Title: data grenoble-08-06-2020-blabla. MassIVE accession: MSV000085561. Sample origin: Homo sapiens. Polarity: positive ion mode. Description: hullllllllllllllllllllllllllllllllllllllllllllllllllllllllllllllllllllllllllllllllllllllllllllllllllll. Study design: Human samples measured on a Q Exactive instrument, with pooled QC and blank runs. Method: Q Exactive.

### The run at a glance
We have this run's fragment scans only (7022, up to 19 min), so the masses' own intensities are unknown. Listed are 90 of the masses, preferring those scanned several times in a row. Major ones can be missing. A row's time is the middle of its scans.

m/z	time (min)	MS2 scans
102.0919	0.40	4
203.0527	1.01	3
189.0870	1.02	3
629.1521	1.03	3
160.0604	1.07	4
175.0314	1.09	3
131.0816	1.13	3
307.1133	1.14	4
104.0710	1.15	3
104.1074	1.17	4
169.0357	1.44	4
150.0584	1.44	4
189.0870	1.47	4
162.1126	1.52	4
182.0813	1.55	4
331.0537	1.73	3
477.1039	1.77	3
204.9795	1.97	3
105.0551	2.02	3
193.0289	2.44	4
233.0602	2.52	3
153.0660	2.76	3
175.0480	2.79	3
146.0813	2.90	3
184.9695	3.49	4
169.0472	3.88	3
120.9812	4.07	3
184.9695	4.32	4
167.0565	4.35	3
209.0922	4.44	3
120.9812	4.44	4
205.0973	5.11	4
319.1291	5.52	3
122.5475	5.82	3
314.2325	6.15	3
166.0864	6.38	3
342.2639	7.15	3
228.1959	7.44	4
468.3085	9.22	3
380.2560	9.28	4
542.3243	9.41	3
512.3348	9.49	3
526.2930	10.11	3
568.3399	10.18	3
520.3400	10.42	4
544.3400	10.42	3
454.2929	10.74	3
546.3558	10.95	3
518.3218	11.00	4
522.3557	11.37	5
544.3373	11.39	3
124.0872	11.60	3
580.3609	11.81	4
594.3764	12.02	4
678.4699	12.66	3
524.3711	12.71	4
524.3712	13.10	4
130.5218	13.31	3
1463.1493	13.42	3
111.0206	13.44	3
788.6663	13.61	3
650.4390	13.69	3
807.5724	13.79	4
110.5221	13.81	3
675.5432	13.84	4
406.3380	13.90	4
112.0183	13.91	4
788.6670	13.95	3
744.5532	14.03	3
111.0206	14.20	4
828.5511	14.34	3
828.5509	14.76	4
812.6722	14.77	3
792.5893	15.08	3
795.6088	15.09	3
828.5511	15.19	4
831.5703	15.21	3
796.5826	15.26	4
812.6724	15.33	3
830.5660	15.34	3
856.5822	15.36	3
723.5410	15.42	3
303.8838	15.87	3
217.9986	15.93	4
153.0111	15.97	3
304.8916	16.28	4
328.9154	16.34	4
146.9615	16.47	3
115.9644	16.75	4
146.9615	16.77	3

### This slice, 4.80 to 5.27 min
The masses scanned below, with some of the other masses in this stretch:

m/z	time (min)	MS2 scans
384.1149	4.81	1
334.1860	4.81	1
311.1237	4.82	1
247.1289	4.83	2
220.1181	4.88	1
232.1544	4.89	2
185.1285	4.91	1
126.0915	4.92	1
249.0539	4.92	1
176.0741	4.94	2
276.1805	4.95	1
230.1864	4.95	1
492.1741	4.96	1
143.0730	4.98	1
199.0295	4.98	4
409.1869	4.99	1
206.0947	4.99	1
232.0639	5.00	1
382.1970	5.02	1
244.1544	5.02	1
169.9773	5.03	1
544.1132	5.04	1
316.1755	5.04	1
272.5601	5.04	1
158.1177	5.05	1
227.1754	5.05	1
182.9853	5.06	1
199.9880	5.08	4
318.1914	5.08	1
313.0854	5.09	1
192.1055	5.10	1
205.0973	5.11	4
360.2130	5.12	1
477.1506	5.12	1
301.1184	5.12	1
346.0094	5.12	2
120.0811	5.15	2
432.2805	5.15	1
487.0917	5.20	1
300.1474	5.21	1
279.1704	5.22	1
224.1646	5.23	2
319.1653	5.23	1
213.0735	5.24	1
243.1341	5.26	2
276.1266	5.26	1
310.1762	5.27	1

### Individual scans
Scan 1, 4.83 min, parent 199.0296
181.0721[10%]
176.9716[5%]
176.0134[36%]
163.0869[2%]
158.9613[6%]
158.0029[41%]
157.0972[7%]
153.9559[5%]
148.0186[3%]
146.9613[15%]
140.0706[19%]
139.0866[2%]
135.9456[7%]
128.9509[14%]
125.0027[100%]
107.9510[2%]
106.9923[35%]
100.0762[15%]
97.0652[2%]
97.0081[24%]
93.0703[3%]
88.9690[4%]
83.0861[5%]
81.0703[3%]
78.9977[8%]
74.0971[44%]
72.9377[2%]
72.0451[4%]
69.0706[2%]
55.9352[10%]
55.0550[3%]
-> No confident match or formula.

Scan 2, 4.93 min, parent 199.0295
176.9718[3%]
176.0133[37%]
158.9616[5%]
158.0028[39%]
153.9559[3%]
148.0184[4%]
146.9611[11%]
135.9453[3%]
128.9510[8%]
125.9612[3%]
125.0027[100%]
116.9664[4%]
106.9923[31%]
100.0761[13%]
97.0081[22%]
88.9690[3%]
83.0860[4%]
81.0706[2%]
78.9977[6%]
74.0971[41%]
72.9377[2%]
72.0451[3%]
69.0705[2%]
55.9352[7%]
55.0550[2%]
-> No annotation.

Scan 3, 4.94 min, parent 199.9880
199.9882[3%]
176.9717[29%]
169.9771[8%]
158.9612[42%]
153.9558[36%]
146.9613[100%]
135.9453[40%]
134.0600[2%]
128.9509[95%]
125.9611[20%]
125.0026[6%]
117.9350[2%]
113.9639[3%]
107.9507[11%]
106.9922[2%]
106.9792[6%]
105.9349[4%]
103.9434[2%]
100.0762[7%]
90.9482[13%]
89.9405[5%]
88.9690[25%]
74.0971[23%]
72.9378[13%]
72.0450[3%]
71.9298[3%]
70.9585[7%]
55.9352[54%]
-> Likely inorganic or metal-containing ion. (p = 0.80)

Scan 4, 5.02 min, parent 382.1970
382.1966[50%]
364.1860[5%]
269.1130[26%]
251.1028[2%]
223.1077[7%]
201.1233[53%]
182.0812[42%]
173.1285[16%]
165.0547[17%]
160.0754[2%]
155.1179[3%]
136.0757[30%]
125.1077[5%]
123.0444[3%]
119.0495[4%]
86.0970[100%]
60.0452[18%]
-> Tentatively Ile-Ser-Tyr, CCC(C)C(N)C(=O)NC(CO)C(=O)NC(Cc1ccc(O)cc1)C(=O)O or a related isomer (C18H27N3O6, [M+H]+). (p = 0.53). Likely class: Polypeptides.
Assigned peaks: 60.0452: C2H6NO+; 86.0970: C5H12N+; 125.1077: C7H13N2+; 136.0757: C8H10NO+; 165.0547: C9H9O3+; 173.1285: C8H17N2O2+; 182.0812: C9H12NO3+; 201.1233: C9H17N2O3+; 223.1077: C11H15N2O3+; 382.1966: C18H28N3O6+ (precursor)

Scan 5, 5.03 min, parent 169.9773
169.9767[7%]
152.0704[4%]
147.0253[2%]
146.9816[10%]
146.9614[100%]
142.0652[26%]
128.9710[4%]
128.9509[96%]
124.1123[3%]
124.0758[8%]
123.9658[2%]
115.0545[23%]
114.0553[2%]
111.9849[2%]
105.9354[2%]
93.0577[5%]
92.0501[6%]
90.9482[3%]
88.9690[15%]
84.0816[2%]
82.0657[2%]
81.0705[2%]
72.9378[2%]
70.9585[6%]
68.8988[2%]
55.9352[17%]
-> Likely inorganic or metal-containing ion. (p = 0.80)

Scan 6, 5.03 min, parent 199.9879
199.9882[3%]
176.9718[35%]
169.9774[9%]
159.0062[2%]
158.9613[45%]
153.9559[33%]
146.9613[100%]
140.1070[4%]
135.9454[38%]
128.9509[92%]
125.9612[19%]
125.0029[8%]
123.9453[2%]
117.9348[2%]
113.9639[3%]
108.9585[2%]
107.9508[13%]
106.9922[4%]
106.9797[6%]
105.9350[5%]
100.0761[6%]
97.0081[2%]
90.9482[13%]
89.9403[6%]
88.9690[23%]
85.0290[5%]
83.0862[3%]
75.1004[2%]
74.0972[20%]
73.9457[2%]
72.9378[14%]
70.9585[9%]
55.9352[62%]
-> Likely inorganic or metal-containing ion. (p = 0.80)

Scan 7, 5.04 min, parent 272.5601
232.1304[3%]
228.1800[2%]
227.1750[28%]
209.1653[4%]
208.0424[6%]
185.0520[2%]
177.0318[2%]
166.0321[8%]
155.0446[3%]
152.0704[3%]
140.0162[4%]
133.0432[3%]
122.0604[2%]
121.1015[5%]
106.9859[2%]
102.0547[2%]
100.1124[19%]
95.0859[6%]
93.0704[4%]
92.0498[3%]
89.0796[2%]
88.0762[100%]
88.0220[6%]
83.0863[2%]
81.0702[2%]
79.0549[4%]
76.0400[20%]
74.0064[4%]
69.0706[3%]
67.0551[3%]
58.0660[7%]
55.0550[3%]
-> No confident match or formula.

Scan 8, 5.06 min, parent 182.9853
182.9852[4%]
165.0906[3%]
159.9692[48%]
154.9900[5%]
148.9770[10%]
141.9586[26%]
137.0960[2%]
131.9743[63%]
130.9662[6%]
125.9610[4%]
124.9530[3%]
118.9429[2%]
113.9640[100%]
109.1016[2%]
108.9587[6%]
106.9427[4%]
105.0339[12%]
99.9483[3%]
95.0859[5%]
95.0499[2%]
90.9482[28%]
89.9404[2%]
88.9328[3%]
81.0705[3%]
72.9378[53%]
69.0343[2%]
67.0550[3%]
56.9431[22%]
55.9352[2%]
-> Likely inorganic or metal-containing ion. A better scan would help confirm this. (p = 0.77)

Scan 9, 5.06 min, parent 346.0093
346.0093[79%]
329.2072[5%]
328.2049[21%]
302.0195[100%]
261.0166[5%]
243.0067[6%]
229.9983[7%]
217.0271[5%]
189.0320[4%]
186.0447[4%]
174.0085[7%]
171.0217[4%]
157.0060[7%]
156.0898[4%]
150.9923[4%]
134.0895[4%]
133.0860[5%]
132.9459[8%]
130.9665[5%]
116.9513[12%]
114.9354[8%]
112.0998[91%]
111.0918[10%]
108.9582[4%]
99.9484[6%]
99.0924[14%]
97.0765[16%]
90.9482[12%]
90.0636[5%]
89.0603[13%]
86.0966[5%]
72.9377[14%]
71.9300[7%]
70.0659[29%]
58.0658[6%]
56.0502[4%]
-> Reads as iron adduct ion (FeC10H14N2O8+). (p = 0.56)

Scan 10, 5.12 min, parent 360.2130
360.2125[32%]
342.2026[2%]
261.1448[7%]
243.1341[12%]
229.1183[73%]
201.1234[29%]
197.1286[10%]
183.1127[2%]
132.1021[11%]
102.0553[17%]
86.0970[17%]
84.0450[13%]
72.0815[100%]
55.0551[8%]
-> Likely formula C16H29N3O6 ([M+H]+, ion C16H30N3O6+). (p = 0.95).
Assigned peaks: 55.0551: C4H7+; 72.0815: C4H10N+; 84.0450: C4H6NO+; 86.0970: C5H12N+; 102.0553: C4H8NO2+; 132.1021: C6H14NO2+; 197.1286: C10H17N2O2+; 201.1234: C9H17N2O3+; 229.1183: C10H17N2O4+; 243.1341: C11H19N2O4+; 261.1448: C11H21N2O5+ loss of C5H9NO; 360.2125: C16H30N3O6+ (precursor)
Ranked candidates for C16H29N3O6 [M+H]+: Val-Glu-Ile, CCC(C)C(NC(=O)C(CCC(=O)O)NC(=O)C(N)C(C)C)C(=O)O (0.07); Glu-Val-Ile, CCC(C)C(NC(=O)C(NC(=O)C(N)CCC(=O)O)C(C)C)C(=O)O (0.03); something else (0.90)

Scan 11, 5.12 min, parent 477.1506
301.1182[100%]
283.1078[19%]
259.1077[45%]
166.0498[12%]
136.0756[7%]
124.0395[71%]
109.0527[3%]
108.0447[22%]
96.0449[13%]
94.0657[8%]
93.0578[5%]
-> Likely formula C22H24N2O10 ([M+H]+, ion C22H25N2O10+).

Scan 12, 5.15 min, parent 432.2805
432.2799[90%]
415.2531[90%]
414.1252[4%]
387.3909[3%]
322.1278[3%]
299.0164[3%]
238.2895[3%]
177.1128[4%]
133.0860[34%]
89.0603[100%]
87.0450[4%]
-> Likely Nonaethylene glycol, OCCOCCOCCOCCOCCOCCOCCOCCOCCO (C18H38O10, [M+NH4]+). (p = 0.85). Likely class: Organooxygen compounds.
Assigned peaks: 89.0603: C4H9O2+ from *CCOCCO; 133.0860: C6H13O3+ from *CCOCCOCCO; 432.2799: C18H42NO10+ (precursor)
Ranked candidates for C18H38O10 [M+NH4]+: Nonaethylene glycol, OCCOCCOCCOCCOCCOCCOCCOCCOCCO (0.85); something else (0.15)

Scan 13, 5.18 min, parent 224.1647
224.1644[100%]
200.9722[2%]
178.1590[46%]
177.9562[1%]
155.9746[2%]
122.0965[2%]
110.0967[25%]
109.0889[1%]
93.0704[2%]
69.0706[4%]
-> Likely formula C13H21NO2 ([M+H]+, ion C13H22NO2+). (p = 0.82). Likely class: Carboxylic acids and derivatives.
Assigned peaks: 69.0706: C5H9+; 93.0704: C7H9+; 110.0967: C7H12N+; 122.0965: C8H12N+; 178.1590: C12H20N+ loss of CH2O2; 224.1644: C13H22NO2+ (precursor)

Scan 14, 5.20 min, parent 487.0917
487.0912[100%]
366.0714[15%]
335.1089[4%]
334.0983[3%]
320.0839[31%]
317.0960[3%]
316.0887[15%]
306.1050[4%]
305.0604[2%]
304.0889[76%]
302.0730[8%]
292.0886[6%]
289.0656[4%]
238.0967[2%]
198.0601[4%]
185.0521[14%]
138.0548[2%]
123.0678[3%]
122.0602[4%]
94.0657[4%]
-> Low-mass fragments fit 122.0602 C7H8NO+, 94.0657 C6H8N+.

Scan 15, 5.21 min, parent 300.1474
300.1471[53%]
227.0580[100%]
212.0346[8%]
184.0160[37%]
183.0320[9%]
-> Metoclopramide, CCN(CC)CCNC(=O)c1cc(Cl)c(N)cc1OC; C14H22ClN3O2, [M+H]+. No standard was run.

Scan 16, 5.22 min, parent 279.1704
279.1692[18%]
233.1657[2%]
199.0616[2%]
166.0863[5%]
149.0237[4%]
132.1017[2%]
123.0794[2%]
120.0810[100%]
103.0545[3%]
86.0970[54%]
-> Tentatively H-Phe-Leu-OH, CC(C)CC(NC(=O)C(N)Cc1ccccc1)C(=O)O or a related isomer (C15H22N2O3, [M+H]+). (p = 0.54). Likely class: Carboxylic acids and derivatives.
Assigned peaks: 86.0970: C5H12N+; 120.0810: C8H10N+; 166.0863: C9H12NO2+; 279.1692: C15H23N2O3+ (precursor)

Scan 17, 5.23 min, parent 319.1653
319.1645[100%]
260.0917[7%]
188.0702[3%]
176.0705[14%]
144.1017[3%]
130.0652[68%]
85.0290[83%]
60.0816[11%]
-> Formula candidates: C17H23N2O4+, score 0.54. Under C17H23N2O4+: fragments: 176.0705 C10H10NO2+, 130.0652 C9H8N+, 85.0290 C4H5O2+, 60.0816 C3H10N+.

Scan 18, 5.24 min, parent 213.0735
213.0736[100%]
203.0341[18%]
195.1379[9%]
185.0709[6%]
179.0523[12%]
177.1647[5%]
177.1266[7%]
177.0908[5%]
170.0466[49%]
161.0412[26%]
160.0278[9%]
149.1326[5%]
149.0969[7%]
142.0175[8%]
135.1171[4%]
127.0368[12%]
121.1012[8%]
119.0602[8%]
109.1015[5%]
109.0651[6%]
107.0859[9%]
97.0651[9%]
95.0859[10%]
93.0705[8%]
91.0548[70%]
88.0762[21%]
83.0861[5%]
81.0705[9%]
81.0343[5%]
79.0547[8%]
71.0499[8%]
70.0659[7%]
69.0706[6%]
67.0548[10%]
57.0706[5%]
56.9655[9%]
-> Low-mass fragments fit 97.0651 C6H9O+, 83.0861 C6H11+, 81.0705 C6H9+, 71.0499 C4H7O+, 70.0659 C4H8N+, 69.0706 C5H9+, 67.0548 C5H7+, 57.0706 C4H9+.

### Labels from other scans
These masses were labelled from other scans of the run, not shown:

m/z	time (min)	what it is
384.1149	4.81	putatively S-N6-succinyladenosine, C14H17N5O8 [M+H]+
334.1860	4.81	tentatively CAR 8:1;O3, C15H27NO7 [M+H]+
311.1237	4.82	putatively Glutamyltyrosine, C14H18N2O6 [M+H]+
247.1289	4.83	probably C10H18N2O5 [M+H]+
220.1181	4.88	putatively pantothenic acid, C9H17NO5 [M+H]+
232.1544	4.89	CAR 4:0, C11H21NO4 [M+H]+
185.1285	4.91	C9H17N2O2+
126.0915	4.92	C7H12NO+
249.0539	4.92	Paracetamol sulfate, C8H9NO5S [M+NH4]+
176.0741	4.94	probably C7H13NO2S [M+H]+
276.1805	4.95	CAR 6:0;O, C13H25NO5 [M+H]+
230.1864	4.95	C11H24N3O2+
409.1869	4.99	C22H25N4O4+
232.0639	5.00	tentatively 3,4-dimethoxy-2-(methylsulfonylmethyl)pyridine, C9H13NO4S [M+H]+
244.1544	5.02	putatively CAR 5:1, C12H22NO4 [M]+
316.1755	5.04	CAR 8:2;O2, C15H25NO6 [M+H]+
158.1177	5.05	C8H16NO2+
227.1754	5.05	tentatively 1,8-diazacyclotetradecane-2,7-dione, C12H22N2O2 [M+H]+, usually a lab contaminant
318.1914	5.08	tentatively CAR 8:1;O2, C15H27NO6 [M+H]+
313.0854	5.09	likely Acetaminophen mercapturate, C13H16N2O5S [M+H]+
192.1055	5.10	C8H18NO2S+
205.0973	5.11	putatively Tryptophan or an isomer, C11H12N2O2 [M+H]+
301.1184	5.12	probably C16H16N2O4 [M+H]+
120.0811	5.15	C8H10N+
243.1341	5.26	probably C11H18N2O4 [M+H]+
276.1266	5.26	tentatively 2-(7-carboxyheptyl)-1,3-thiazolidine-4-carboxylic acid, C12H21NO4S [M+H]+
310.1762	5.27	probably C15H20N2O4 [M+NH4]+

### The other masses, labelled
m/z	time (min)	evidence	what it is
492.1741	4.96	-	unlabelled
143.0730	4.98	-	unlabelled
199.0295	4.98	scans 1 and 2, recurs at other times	unlabelled (perhaps background, or a peak's tail)
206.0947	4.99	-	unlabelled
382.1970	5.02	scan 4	tentatively Ile-Ser-Tyr or an isomer, C18H27N3O6 [M+H]+
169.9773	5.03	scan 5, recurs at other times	probably an inorganic or metal-containing ion (perhaps background, or a peak's tail)
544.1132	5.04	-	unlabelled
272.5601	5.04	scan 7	unlabelled
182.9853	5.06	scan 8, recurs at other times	probably an inorganic or metal-containing ion (perhaps background, or a peak's tail)
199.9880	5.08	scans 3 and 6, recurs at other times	probably an inorganic or metal-containing ion (perhaps background, or a peak's tail)
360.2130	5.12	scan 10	probably C16H29N3O6 [M+H]+
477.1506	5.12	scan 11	probably C22H24N2O10 [M+H]+
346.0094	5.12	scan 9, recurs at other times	probably an iron adduct ion (perhaps background, or a peak's tail)
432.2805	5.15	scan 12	likely Nonaethylene glycol, C18H38O10 [M+NH4]+, usually a lab contaminant
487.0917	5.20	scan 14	unlabelled
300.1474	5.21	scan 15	likely Metoclopramide, C14H22ClN3O2 [M+H]+
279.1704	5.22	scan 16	tentatively H-Phe-Leu-OH or an isomer, C15H22N2O3 [M+H]+
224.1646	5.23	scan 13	probably C13H21NO2 [M+H]+
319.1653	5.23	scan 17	unlabelled
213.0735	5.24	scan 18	unlabelled